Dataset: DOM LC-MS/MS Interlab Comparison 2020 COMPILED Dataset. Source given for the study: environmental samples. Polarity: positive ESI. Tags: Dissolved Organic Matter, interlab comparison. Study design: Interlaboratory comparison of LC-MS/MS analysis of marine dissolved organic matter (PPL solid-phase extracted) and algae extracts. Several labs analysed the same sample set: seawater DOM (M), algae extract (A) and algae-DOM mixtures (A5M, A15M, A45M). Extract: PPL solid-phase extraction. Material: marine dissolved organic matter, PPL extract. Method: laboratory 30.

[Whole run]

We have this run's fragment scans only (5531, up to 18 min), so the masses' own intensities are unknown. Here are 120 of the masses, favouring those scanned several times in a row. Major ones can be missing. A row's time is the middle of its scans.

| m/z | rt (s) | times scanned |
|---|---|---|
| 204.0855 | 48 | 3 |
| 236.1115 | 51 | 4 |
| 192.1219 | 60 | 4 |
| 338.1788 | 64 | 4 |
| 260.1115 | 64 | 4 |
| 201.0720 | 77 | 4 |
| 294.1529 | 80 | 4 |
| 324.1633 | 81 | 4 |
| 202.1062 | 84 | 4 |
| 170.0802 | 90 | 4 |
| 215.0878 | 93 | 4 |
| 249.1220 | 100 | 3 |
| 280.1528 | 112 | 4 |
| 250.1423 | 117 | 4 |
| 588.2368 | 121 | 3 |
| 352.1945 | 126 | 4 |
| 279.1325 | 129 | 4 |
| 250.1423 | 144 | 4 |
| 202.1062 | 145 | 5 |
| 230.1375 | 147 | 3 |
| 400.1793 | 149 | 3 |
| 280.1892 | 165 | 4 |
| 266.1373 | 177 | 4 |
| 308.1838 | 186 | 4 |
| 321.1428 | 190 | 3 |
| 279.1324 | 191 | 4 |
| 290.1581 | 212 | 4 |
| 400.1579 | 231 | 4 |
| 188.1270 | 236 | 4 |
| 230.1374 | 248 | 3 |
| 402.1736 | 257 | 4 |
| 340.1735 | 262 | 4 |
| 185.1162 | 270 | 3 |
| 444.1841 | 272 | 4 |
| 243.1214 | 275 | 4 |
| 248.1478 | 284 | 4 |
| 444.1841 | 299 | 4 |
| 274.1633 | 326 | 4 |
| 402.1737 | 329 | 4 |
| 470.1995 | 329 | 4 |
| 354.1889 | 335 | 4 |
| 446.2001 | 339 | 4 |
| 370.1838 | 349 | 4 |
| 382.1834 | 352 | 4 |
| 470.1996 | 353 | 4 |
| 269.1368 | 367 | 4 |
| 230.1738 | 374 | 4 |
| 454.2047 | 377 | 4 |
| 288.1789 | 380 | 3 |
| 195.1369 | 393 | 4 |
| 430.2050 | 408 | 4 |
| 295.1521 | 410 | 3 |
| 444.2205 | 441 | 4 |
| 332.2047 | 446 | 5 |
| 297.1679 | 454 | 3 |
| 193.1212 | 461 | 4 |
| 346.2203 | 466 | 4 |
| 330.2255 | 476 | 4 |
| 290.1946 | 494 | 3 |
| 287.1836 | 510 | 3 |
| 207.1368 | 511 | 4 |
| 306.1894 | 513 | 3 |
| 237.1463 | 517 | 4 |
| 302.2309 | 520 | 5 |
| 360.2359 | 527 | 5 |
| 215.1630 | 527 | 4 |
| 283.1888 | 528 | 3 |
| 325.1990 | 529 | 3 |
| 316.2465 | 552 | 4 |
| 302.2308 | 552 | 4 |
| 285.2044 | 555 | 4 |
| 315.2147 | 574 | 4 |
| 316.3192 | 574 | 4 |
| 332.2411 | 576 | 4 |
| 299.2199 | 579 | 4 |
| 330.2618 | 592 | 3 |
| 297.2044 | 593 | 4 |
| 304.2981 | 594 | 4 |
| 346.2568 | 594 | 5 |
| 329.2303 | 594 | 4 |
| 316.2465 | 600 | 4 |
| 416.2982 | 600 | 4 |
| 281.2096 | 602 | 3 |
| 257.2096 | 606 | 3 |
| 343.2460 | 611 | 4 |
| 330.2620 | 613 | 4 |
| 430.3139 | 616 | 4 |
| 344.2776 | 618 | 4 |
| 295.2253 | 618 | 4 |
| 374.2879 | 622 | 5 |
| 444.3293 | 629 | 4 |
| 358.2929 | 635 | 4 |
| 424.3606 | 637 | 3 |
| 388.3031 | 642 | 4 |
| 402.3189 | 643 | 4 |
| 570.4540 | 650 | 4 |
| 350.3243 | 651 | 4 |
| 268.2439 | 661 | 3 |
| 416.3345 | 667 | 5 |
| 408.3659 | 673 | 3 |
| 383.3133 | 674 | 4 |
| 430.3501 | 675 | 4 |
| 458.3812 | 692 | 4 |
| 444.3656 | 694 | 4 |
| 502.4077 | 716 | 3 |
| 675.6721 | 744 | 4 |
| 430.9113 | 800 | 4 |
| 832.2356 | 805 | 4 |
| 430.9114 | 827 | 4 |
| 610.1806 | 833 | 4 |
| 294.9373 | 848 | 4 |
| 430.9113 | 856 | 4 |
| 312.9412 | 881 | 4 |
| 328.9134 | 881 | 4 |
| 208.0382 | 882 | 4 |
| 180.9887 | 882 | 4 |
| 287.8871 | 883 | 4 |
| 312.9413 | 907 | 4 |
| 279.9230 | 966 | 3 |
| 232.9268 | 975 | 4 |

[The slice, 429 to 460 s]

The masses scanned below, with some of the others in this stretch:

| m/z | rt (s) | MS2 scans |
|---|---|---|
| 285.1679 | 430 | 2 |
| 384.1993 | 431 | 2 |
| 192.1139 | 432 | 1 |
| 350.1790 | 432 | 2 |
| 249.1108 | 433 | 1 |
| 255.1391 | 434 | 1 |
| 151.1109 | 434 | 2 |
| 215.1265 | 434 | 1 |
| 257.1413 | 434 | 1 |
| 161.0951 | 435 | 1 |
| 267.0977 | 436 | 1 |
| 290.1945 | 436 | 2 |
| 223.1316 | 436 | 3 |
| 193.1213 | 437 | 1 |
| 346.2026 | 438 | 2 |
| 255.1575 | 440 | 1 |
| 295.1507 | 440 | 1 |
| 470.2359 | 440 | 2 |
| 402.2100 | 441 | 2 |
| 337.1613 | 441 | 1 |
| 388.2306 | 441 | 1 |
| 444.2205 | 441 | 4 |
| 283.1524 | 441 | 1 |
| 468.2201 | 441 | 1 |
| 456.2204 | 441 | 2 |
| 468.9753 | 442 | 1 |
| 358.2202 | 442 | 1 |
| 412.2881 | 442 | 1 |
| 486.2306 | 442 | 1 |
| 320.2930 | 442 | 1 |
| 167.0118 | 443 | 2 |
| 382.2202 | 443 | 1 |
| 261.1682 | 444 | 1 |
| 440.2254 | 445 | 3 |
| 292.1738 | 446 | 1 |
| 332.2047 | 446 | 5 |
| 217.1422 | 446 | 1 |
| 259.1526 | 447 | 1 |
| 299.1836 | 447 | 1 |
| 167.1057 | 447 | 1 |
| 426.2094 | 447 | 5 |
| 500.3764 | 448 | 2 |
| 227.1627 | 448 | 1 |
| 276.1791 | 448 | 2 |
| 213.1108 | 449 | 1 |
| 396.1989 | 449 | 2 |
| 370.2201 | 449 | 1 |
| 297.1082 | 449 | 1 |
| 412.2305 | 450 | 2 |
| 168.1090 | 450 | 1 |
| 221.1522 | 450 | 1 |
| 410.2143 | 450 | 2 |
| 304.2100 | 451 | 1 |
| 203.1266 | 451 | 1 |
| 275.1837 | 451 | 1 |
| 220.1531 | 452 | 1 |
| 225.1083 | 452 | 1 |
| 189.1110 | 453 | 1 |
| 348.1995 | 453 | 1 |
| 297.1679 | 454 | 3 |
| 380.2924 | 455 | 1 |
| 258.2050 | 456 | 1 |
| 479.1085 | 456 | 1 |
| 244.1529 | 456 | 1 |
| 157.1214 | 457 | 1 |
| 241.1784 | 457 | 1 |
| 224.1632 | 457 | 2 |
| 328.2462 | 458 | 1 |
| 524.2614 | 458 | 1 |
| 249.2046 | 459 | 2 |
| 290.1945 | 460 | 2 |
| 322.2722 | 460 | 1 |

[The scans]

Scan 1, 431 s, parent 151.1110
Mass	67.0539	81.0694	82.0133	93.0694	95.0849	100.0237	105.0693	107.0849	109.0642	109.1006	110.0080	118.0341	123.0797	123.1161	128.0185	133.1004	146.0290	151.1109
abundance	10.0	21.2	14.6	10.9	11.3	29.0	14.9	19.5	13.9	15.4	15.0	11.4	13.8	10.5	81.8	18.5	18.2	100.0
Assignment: Ion formula C10H15O+; adduct and structure open.

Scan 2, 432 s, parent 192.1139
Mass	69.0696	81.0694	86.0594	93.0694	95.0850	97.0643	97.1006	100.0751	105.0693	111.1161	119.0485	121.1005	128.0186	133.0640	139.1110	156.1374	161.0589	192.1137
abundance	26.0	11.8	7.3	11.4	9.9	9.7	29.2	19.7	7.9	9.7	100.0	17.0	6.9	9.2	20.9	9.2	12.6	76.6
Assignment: Low-mass fragments fit 156.1374 C9H18NO+, 139.1110 C9H15O+, 121.1005 C9H13+, 111.1161 C8H15+, 105.0693 C8H9+, 100.0751 C5H10NO+, 97.1006 C7H13+, 97.0643 C6H9O+, 95.0850 C7H11+, 93.0694 C7H9+, 86.0594 C4H8NO+, 81.0694 C6H9+, 69.0696 C5H9+. Formula: undetermined. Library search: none.

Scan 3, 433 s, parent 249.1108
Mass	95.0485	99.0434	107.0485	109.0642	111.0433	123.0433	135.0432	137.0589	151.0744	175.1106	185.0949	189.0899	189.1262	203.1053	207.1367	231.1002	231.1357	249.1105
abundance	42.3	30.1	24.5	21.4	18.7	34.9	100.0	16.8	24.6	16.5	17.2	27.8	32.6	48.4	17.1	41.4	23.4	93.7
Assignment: Ion formula C14H17O4+; adduct and structure open. Confidence 1.00.
Assigned peaks: 95.0485 C6H7O+ (C8H10O3 lost); 99.0434 C5H7O2+ (C9H10O2 lost); 107.0485 C7H7O+ (C7H10O3 lost); 109.0642 C7H9O+ (C7H8O3 lost); 111.0433 C6H7O2+ (C8H10O2 lost); 123.0433 C7H7O2+ (C7H10O2 lost); 135.0432 C8H7O2+ (C6H10O2 lost); 137.0589 C8H9O2+ (C6H8O2 lost); 151.0744 C9H11O2+ (C5H6O2 lost); 175.1106 C12H15O+ (C2H2O3 lost); 185.0949 C13H13O+ (CH2O2 + H2O lost); 189.0899 C12H13O2+ (C2H4O2 lost); 203.1053 C13H15O2+ (CH2O2 lost); 231.1002 C14H15O3+ (H2O lost); 249.1105 precursor

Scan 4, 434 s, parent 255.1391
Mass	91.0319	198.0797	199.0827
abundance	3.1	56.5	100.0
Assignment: Tentative composition C14H21O4+. The selected precursor is its M+2 isotope peak.

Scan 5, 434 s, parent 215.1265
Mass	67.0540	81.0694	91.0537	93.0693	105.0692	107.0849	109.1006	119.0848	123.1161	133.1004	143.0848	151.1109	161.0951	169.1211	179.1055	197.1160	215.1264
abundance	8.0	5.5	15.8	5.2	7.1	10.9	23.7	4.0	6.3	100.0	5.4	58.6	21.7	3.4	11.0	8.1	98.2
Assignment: C11H18O4, [M+H]+: 2-Undecenedioic acid or an isomer (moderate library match). O=C(O)C=CCCCCCCCC(=O)O.
Assigned peaks: 81.0694 C6H9+ (C5H10O4 lost); 91.0537 C7H7+; 93.0693 C7H9+ (C4H10O4 lost); 105.0692 C8H9+; 107.0849 C8H11+ (C3H8O4 lost); 109.1006 C8H13+ (C3H6O4 lost); 123.1161 C9H15+ (C2H4O4 lost); 133.1004 C10H13+; 151.1109 C10H15O+ (CH2O2 + H2O lost); 215.1264 precursor

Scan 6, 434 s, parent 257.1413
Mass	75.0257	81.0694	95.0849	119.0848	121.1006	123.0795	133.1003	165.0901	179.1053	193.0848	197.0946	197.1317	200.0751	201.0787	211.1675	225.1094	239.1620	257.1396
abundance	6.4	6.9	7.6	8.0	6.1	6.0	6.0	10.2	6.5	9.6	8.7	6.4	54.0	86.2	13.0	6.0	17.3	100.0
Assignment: Losses from the precursor: C4H8 to 201.0787. Low-mass fragments fit 133.1003 C10H13+, 123.0795 C8H11O+, 121.1006 C9H13+, 119.0848 C9H11+, 95.0849 C7H11+, 81.0694 C6H9+. Formula: undetermined. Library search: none.

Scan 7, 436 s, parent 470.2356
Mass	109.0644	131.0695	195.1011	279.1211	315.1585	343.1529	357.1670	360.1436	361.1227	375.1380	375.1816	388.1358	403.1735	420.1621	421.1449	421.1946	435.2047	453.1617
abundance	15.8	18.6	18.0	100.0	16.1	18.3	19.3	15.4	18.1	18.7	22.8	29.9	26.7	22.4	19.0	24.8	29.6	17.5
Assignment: Ion C23H36NO9+, likely [M+NH4]+ of C23H32O9; structure open.

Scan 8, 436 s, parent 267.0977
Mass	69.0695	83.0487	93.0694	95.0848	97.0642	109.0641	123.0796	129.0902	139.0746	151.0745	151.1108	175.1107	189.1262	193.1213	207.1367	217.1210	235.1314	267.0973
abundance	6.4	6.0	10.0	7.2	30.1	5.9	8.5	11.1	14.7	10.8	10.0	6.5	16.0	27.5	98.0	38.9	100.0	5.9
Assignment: Low-mass fragments fit 151.0745 C9H11O2+, 139.0746 C8H11O2+, 129.0902 C7H13O2+, 123.0796 C8H11O+, 109.0641 C7H9O+, 97.0642 C6H9O+, 95.0848 C7H11+, 93.0694 C7H9+, 83.0487 C5H7O+, 69.0695 C5H9+. Formula: undetermined. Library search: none.

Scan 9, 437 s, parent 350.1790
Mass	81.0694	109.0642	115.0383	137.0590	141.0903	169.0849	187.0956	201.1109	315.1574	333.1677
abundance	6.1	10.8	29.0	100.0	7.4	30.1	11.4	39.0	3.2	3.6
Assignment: Ion C15H28NO8+, likely [M+NH4]+ of C15H24O8; structure open. Confidence 0.97.
Chance of each structure for C15H24O8 [M+NH4]+: COC(=O)C(C(=O)OC)C(CC(C)C)C(C(=O)OC)C(=O)OC 13%; none of these 87%
Assigned peaks: 81.0694 C6H9+; 109.0642 C7H9O+; 115.0383 C5H7O3+; 137.0590 C8H9O2+; 141.0903 C8H13O2+; 169.0849 C9H13O3+ (C6H15NO5 lost); 187.0956 C9H15O4+ (C6H13NO4 lost); 201.1109 C10H17O4+ (C5H11NO4 lost)

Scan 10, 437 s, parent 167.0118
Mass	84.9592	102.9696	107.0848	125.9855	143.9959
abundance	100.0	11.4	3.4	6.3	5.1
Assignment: Reads as inorganic or metal-containing ion. Confidence 0.80.

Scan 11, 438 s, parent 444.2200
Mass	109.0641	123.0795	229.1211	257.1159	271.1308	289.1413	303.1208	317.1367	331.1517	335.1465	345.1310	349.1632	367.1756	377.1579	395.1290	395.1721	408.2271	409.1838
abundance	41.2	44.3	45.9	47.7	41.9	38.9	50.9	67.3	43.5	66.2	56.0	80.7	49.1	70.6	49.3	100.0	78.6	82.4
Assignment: Ion C21H34NO9+, likely [M+NH4]+ of C21H30O9; structure open. Confidence 0.93.
Assigned peaks: 109.0641 C7H9O+; 123.0795 C8H11O+; 229.1211 C15H17O2+; 317.1367 C18H21O5+; 331.1517 C19H23O5+; 335.1465 C18H23O6+; 345.1310 C19H21O6+; 349.1632 C19H25O6+; 377.1579 C20H25O7+; 409.1838 C21H29O8+ (H2O + NH3 lost)

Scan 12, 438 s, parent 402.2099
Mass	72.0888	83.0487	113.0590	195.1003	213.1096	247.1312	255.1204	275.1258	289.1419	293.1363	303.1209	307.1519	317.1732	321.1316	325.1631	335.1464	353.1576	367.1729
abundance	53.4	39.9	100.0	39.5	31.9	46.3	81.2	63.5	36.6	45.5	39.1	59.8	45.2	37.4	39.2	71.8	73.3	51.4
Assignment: Ion C19H32NO8+, likely [M+NH4]+ of C19H28O8; structure open. Confidence 0.96.
Assigned peaks: 83.0487 C5H7O+; 113.0590 C6H9O2+; 195.1003 C11H15O3+; 255.1204 C13H19O5+ (C6H13NO3 lost); 275.1258 C16H19O4+; 289.1419 C17H21O4+; 293.1363 C16H21O5+; 303.1209 C17H19O5+; 307.1519 C17H23O5+; 321.1316 C17H21O6+; 325.1631 C17H25O6+ (C2H7NO2 lost); 335.1464 C18H23O6+; 353.1576 C18H25O7+; 367.1729 C19H27O7+ (H2O + NH3 lost)

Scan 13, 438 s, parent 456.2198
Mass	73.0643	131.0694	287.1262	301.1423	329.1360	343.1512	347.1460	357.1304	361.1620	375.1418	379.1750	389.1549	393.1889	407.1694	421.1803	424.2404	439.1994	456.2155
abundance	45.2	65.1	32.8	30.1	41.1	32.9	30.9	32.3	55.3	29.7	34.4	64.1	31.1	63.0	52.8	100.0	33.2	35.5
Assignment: Ion C22H34NO9+, likely [M+NH4]+ of C22H30O9; structure open. Confidence 0.98.
Assigned peaks: 73.0643 C4H9O+; 131.0694 C6H11O3+; 329.1360 C19H21O5+; 343.1512 C20H23O5+; 347.1460 C19H23O6+; 357.1304 C20H21O6+; 361.1620 C20H25O6+; 375.1418 C20H23O7+; 393.1889 C21H29O7+ (CH5NO2 lost); 456.2155 precursor

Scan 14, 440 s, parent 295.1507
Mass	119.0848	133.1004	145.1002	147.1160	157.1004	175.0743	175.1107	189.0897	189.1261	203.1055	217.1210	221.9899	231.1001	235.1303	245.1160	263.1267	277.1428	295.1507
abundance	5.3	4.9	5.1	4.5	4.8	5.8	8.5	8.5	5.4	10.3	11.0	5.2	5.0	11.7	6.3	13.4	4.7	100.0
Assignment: Tentative composition C14H24NaO5+. This ion alone may not settle the call. Confidence 0.80.
Assigned peaks: 119.0848 C9H11+; 133.1004 C10H13+; 145.1002 C11H13+; 147.1160 C11H15+; 157.1004 C12H13+; 175.0743 C11H11O2+; 175.1107 C12H15O+; 189.0897 C12H13O2+; 189.1261 C13H17O+; 203.1055 C13H15O2+; 217.1210 C14H17O2+; 295.1507 precursor

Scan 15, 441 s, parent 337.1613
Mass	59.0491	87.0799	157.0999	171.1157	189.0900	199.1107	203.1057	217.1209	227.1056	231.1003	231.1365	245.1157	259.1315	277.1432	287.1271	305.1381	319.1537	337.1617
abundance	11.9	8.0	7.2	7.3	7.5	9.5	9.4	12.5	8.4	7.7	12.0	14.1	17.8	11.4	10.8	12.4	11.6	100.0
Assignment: Ion C18H25O6+, likely [M+H]+ of C18H24O6; structure open. Confidence 0.85.
Assigned peaks: 59.0491 C3H7O+; 87.0799 C5H11O+; 157.0999 C12H13+ (C6H12O6 lost); 171.1157 C13H15+ (C5H10O6 lost); 189.0900 C12H13O2+ (C6H12O4 lost); 199.1107 C14H15O+ (C4H10O5 lost); 203.1057 C13H15O2+ (C5H10O4 lost); 217.1209 C14H17O2+ (C4H8O4 lost); 227.1056 C15H15O2+; 231.1003 C14H15O3+ (C4H10O3 lost); 231.1365 C15H19O2+ (C3H6O4 lost); 245.1157 C15H17O3+ (C3H8O3 lost); 259.1315 C16H19O3+ (C2H6O3 lost); 337.1617 precursor

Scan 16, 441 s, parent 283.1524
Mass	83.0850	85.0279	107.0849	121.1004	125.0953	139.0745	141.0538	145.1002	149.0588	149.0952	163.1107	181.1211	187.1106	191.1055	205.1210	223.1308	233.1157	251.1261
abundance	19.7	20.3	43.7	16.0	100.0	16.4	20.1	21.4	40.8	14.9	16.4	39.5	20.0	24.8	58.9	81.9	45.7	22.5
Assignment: Ion C15H23O5+, likely [M+H]+ of C15H22O5; structure open. Confidence 0.88.
Assigned peaks: 83.0850 C6H11+; 85.0279 C4H5O2+ (C11H18O3 lost); 107.0849 C8H11+ (C7H12O5 lost); 121.1004 C9H13+ (C6H10O5 lost); 125.0953 C8H13O+ (C7H10O4 lost); 139.0745 C8H11O2+ (C7H12O3 lost); 141.0538 C7H9O3+ (C8H14O2 lost); 145.1002 C11H13+ (C4H10O5 lost); 149.0588 C9H9O2+ (C6H14O3 lost); 149.0952 C10H13O+ (C5H10O4 lost); 163.1107 C11H15O+ (C4H8O4 lost); 181.1211 C11H17O2+ (C4H6O3 lost); 187.1106 C13H15O+; 191.1055 C12H15O2+ (C3H8O3 lost); 205.1210 C13H17O2+ (C2H6O3 lost); 223.1308 C13H19O3+ (C2H4O2 lost); 233.1157 C14H17O3+; 251.1261 C14H19O4+ (CH4O lost)

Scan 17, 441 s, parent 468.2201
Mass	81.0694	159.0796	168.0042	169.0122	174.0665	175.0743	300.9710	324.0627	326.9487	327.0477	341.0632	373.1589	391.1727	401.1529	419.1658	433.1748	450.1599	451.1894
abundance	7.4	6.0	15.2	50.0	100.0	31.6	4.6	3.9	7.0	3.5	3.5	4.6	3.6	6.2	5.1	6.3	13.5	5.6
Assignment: Tentative composition C23H34NO9+. This scan alone may not settle the call. Confidence 0.72.
Assigned peaks: 81.0694 C6H9+; 159.0796 C11H11O+; 168.0042 C7H4O5+•; 169.0122 C7H5O5+; 174.0665 C11H10O2+•; 175.0743 C11H11O2+

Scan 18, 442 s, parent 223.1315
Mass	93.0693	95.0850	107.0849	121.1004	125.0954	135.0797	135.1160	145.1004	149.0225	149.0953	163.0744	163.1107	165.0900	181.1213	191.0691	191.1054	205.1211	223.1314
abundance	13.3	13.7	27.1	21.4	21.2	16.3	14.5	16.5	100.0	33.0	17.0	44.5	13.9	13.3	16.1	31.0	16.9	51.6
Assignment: Ion formula C13H19O3+; adduct and structure open. Confidence 1.00.
Assigned peaks: 93.0693 C7H9+ (C6H10O3 lost); 95.0850 C7H11+ (C6H8O3 lost); 107.0849 C8H11+ (C5H8O3 lost); 121.1004 C9H13+ (C4H6O3 lost); 125.0954 C8H13O+ (C5H6O2 lost); 135.0797 C9H11O+ (C4H8O2 lost); 135.1160 C10H15+ (C3H4O3 lost); 145.1004 C11H13+ (C2H6O3 lost); 149.0953 C10H13O+ (C3H6O2 lost); 163.0744 C10H11O2+ (C3H8O lost); 163.1107 C11H15O+ (C2H4O2 lost); 165.0900 C10H13O2+ (C3H6O lost); 181.1213 C11H17O2+ (C2H2O lost); 191.1054 C12H15O2+ (CH4O lost); 205.1211 C13H17O2+ (H2O lost); 223.1314 precursor

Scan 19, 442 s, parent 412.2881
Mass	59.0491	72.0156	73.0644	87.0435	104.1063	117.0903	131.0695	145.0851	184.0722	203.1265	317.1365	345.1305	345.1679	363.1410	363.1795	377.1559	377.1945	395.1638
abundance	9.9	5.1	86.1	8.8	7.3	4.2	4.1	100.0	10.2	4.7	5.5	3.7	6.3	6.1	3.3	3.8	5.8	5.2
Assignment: Tentative composition C19H42NO8+. Confidence 0.53.
Assigned peaks: 59.0491 C3H7O+; 73.0644 C4H9O+; 87.0435 C4H7O2+; 104.1063 C5H14NO+; 117.0903 C6H13O2+; 131.0695 C6H11O3+; 145.0851 C7H13O3+; 203.1265 C10H19O4+

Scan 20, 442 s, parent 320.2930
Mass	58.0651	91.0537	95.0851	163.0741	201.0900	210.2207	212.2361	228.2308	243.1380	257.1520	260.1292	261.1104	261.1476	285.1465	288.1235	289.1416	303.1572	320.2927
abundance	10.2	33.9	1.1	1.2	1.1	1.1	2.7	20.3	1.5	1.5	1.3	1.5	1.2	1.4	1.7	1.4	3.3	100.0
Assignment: Ion C21H38NO+, likely [M]+ of C21H38NO; structure open. Confidence 0.91.
Chance of each structure for C21H38NO [M]+: benzyl-(12-hydroxydodecyl)-dimethylazanium, C[N+](C)(CCCCCCCCCCCCO)Cc1ccccc1 27%; benzyl-(2-hydroxydodecyl)-dimethylazanium, CCCCCCCCCCC(O)C[N+](C)(C)Cc1ccccc1 4%; none of these 69%
Assigned peaks: 58.0651 C3H8N+; 91.0537 C7H7+; 212.2361 C14H30N+ (C7H8O lost); 228.2308 C14H30NO+ (C7H8 lost); 320.2927 precursor

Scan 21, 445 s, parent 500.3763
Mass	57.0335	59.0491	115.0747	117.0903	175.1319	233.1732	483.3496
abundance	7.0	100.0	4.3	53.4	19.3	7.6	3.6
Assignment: Likely PPG (8), CC(O)COC(C)COC(C)COC(C)COC(C)COC(C)COC(C)COC(C)CO (C24H50O9, [M+NH4]+). Confidence 0.71. Likely class: Organooxygen compounds.
Chance of each structure for C24H50O9 [M+NH4]+: PPG (8), CC(O)COC(C)COC(C)COC(C)COC(C)COC(C)COC(C)COC(C)CO 71%; CC(O)COC(C)COC(C)COC(C)COCC(C)OCC(C)OCC(C)OCC(C)O 6%; none of these 23%
Assigned peaks: 57.0335 C3H5O+; 59.0491 C3H7O+; 115.0747 C6H11O2+; 117.0903 C6H13O2+; 175.1319 C9H19O3+; 233.1732 C12H25O4+

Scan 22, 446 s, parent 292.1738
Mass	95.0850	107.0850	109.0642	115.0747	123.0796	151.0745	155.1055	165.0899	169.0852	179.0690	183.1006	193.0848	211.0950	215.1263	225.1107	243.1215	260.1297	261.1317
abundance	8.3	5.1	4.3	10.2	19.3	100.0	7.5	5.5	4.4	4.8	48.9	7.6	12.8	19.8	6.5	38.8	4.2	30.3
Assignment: Ion C13H26NO6+, likely [M+NH4]+ of C13H22O6; structure open. Confidence 0.97.
Assigned peaks: 95.0850 C7H11+ (C6H15NO6 lost); 107.0850 C8H11+; 109.0642 C7H9O+; 115.0747 C6H11O2+ (C7H15NO4 lost); 123.0796 C8H11O+; 151.0745 C9H11O2+; 155.1055 C9H15O2+ (C4H11NO4 lost); 165.0899 C10H13O2+; 179.0690 C10H11O3+; 183.1006 C10H15O3+; 193.0848 C11H13O3+; 211.0950 C11H15O4+; 215.1263 C11H19O4+ (C2H7NO2 lost); 225.1107 C12H17O4+; 243.1215 C12H19O5+; 261.1317 C12H21O6+ (CH5N lost)

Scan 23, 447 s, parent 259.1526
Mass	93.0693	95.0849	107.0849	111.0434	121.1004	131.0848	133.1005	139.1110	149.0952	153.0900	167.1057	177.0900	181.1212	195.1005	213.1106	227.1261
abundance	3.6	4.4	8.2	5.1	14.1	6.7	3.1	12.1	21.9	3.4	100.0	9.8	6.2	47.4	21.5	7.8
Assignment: [M+H]+ of C13H22O5; a weak lead is dimethyl 4-oxoundecanedioate, COC(=O)CCCCCCC(=O)CCC(=O)OC or something close to it. Confidence 0.51.
Assigned peaks: 95.0849 C7H11+ (C6H12O5 lost); 107.0849 C8H11+ (C5H12O5 lost); 111.0434 C6H7O2+ (C7H16O3 lost); 121.1004 C9H13+ (C4H10O5 lost); 131.0848 C10H11+; 139.1110 C9H15O+ (C4H8O4 lost); 149.0952 C10H13O+; 167.1057 C10H15O2+ (C3H8O3 lost); 177.0900 C11H13O2+; 181.1212 C11H17O2+ (C2H6O3 lost); 195.1005 C11H15O3+; 213.1106 C11H17O4+ (C2H6O lost); 227.1261 C12H19O4+ (CH4O lost)

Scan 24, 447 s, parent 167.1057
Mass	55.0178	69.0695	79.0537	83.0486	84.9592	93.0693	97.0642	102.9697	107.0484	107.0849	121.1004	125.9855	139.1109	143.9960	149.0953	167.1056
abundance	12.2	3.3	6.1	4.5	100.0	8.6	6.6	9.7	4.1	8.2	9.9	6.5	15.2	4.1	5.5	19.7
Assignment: Ion formula C10H15O2+; adduct and structure open. Some main peaks are unassigned, so the spectrum may be mixed.

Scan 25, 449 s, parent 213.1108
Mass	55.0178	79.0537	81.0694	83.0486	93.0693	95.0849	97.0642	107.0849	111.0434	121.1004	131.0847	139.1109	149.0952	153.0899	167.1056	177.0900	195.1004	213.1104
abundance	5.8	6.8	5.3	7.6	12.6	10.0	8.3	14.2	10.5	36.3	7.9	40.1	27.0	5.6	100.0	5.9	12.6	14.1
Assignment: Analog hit: Sebacic acid | O=C(O)CCCCCCCCC(=O)O | [M+H-H2O]+ | delta +27.9949 | +CO. Ion formula C11H17O4+. The scaffold is a hypothesis.
Assigned peaks: 79.0537 C6H7+ (C5H10O4 lost); 81.0694 C6H9+ (C5H8O4 lost); 83.0486 C5H7O+ (C6H10O3 lost); 93.0693 C7H9+ (C4H8O4 lost); 95.0849 C7H11+ (C4H6O4 lost); 97.0642 C6H9O+ (C5H8O3 lost); 107.0849 C8H11+ (C3H6O4 lost); 111.0434 C6H7O2+ (C5H10O2 lost); 121.1004 C9H13+ (C2H4O4 lost); 131.0847 C10H11+; 139.1109 C9H15O+ (C2H2O3 lost); 149.0952 C10H13O+ (CH2O2 + H2O lost); 167.1056 C10H15O2+ (CH2O2 lost); 177.0900 C11H13O2+ (2 H2O lost); 195.1004 C11H15O3+ (H2O lost); 213.1104 precursor

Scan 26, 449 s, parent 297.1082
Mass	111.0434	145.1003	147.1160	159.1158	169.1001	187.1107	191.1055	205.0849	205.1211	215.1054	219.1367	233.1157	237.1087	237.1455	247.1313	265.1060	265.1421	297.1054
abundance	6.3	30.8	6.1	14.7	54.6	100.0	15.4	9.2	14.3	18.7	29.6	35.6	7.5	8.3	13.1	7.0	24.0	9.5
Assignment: Elutes with scan 23, and the two masses fit one molecule, C13H22O5, as [M+H]+ there and [M+K]+ here. The ion is then C13H22KO5+.

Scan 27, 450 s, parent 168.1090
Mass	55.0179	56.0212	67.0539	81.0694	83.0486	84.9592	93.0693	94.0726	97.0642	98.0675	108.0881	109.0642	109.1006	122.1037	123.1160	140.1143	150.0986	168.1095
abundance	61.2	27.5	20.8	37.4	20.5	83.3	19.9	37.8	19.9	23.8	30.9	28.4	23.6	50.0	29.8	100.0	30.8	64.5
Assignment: Ion formula C10H15O2+; adduct and structure open. The selected precursor is its M+1 isotope peak.

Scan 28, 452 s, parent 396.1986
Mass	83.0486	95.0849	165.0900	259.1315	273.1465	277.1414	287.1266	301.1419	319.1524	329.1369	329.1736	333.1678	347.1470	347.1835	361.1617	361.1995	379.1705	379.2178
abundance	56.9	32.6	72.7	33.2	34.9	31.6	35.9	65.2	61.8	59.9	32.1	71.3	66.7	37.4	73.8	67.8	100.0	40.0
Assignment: Tentative composition C20H30NO7+. This ion alone may not settle the call. Confidence 0.56.
Assigned peaks: 83.0486 C5H7O+; 95.0849 C7H11+; 165.0900 C10H13O2+; 259.1315 C16H19O3+ (C4H11NO4 lost); 273.1465 C17H21O3+ (C3H9NO4 lost); 277.1414 C16H21O4+ (C4H9NO3 lost); 287.1266 C17H19O4+; 301.1419 C18H21O4+; 319.1524 C18H23O5+ (C2H7NO2 lost); 329.1369 C19H21O5+; 333.1678 C19H25O5+ (CH5NO2 lost); 347.1470 C19H23O6+; 361.1617 C20H25O6+ (H2O + NH3 lost)

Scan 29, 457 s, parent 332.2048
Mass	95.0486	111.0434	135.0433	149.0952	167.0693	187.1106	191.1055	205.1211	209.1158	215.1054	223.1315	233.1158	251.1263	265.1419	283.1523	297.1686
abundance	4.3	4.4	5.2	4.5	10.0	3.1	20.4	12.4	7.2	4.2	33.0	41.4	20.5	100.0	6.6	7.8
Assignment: Ion C16H30NO6+, likely [M+NH4]+ of C16H26O6; structure open. Confidence 1.00.
Assigned peaks: 95.0486 C6H7O+; 111.0434 C6H7O2+; 135.0433 C8H7O2+; 149.0952 C10H13O+; 167.0693 C9H11O3+; 205.1211 C13H17O2+; 215.1054 C14H15O2+; 223.1315 C13H19O3+; 233.1158 C14H17O3+; 251.1263 C14H19O4+; 265.1419 C15H21O4+; 283.1523 C15H23O5+; 297.1686 C16H25O5+ (H2O + NH3 lost)

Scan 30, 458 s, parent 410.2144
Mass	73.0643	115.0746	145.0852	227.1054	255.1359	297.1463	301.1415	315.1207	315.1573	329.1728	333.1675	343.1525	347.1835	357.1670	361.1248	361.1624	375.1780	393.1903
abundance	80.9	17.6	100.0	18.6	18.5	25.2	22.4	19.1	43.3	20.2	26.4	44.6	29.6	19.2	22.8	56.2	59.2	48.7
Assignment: Ion C21H32NO7+, likely [M+NH4]+ of C21H28O7; structure open. Confidence 0.95.
Assigned peaks: 73.0643 C4H9O+; 115.0746 C6H11O2+; 145.0852 C7H13O3+; 297.1463 C19H21O3+; 301.1415 C18H21O4+; 315.1207 C18H19O5+; 315.1573 C19H23O4+; 329.1728 C20H25O4+; 333.1675 C19H25O5+ (C2H7NO2 lost); 343.1525 C20H23O5+; 347.1835 C20H27O5+ (CH5NO2 lost); 357.1670 C21H25O5+ (2 H2O + NH3 lost); 361.1624 C20H25O6+; 375.1780 C21H27O6+ (H2O + NH3 lost)

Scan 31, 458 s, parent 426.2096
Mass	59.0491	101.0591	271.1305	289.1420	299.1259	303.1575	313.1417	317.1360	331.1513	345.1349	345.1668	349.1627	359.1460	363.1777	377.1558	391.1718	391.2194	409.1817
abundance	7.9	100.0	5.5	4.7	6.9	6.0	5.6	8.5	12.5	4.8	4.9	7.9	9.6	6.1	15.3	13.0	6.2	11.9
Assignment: Ion C21H32NO8+, likely [M+NH4]+ of C21H28O8; structure open. Confidence 0.96.
Assigned peaks: 59.0491 C3H7O+; 101.0591 C5H9O2+; 289.1420 C17H21O4+ (C4H11NO4 lost); 299.1259 C18H19O4+; 303.1575 C18H23O4+ (C3H9NO4 lost); 313.1417 C19H21O4+; 317.1360 C18H21O5+; 331.1513 C19H23O5+; 345.1668 C20H25O5+; 349.1627 C19H25O6+ (C2H7NO2 lost); 359.1460 C20H23O6+; 363.1777 C20H27O6+ (CH5NO2 lost); 391.1718 C21H27O7+ (H2O + NH3 lost)

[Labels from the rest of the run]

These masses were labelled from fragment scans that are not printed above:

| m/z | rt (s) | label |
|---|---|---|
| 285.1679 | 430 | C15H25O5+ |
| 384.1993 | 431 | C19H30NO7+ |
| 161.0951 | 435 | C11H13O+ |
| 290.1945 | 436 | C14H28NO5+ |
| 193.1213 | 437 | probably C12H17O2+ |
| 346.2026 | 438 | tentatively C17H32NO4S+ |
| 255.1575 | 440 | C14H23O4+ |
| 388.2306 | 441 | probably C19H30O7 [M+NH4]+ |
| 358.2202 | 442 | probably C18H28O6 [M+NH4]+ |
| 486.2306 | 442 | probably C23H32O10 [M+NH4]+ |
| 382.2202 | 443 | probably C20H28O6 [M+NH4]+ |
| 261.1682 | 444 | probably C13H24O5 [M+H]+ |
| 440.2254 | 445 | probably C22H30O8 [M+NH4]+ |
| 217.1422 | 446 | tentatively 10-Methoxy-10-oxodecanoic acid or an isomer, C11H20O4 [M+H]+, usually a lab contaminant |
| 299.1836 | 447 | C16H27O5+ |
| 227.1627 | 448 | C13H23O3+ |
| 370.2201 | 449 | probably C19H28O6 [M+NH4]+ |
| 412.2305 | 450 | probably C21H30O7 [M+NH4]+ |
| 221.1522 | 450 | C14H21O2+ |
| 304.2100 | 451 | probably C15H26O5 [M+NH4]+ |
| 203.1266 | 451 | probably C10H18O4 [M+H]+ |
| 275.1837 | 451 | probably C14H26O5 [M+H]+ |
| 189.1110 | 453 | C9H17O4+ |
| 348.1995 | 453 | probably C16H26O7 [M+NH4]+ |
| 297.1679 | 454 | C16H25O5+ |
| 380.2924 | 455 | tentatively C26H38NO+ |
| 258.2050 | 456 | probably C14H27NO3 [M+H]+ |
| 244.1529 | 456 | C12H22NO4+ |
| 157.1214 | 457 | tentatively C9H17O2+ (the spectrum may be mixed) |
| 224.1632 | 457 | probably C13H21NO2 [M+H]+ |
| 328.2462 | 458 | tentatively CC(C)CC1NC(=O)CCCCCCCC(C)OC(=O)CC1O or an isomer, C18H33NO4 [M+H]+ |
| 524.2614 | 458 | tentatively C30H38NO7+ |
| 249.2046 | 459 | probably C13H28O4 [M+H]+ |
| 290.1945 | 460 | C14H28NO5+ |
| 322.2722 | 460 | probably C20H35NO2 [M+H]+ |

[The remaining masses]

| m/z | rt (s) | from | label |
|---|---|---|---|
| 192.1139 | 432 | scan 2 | unlabelled |
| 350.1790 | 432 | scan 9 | probably C15H24O8 [M+NH4]+ |
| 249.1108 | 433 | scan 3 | C14H17O4+ |
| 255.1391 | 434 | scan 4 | perhaps an isotope peak of C14H21O4+ |
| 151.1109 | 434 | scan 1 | probably C10H15O+ |
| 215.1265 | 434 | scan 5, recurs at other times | tentatively 2-Undecenedioic acid or an isomer, C11H18O4 [M+H]+ (perhaps background, or a peak's tail) |
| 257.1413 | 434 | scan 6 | unlabelled |
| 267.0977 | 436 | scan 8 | unlabelled |
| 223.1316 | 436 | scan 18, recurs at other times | C13H19O3+ (perhaps background, or a peak's tail) |
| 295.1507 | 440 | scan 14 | tentatively C14H24NaO5+ |
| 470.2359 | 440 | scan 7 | probably C23H32O9 [M+NH4]+ |
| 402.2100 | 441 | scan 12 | probably C19H28O8 [M+NH4]+ |
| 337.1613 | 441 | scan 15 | probably C18H24O6 [M+H]+ |
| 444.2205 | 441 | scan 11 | probably C21H30O9 [M+NH4]+ |
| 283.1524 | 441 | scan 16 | probably C15H22O5 [M+H]+ |
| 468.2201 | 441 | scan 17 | tentatively C23H34NO9+ |
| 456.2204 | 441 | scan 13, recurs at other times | probably C22H30O9 [M+NH4]+ (perhaps background, or a peak's tail) |
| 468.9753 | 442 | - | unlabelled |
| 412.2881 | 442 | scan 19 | tentatively C19H42NO8+ |
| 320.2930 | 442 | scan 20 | probably C21H38NO [M]+ |
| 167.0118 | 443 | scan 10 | probably an inorganic or metal-containing ion |
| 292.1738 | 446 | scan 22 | probably C13H22O6 [M+NH4]+ |
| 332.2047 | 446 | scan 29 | probably C16H26O6 [M+NH4]+ |
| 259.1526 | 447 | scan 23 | tentatively dimethyl 4-oxoundecanedioate or an isomer, C13H22O5 [M+H]+ |
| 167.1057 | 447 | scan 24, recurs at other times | probably C10H15O2+ (the spectrum may be mixed) (perhaps background, or a peak's tail) |
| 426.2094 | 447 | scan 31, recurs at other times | probably C21H28O8 [M+NH4]+ (perhaps background, or a peak's tail) |
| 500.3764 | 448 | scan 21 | likely PPG (8), C24H50O9 [M+NH4]+, usually a lab contaminant |
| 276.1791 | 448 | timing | probably [M+NH4]+ of the molecule that gives 259.1526 (tentatively dimethyl 4-oxoundecanedioate or an isomer) |
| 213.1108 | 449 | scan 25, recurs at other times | C11H17O4+ (perhaps background, or a peak's tail) |
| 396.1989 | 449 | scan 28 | tentatively C20H30NO7+ |
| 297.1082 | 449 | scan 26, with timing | probably [M+K]+ of the molecule that gives 259.1526 (tentatively dimethyl 4-oxoundecanedioate or an isomer) |
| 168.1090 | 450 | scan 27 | perhaps an isotope peak of C10H15O2+ |
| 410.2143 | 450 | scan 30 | probably C21H28O7 [M+NH4]+ |
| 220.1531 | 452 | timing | probably [M+NH4]+ of the molecule that gives 203.1266 (C10H18O4) |
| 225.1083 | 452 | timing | probably [M+Na]+ of the molecule that gives 203.1266 (C10H18O4) |
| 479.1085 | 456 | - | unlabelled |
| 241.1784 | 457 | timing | probably [M+H-NH3]+ of the molecule that gives 258.2050 (C14H27NO3) |

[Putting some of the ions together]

- At 447 s, 3 masses probably come from one molecule, tentatively dimethyl 4-oxoundecanedioate or an isomer (C13H22O5): 259.1526 [M+H]+, 276.1791 [M+NH4]+ and 297.1082 [M+K]+.
- At 451 s, 3 masses probably come from one molecule, C10H18O4: 203.1266 [M+H]+, 225.1083 [M+Na]+ and 220.1531 [M+NH4]+.
- At 456 s, 2 masses probably come from one molecule, C14H27NO3: 258.2050 [M+H]+ and 241.1784 [M+H-NH3]+.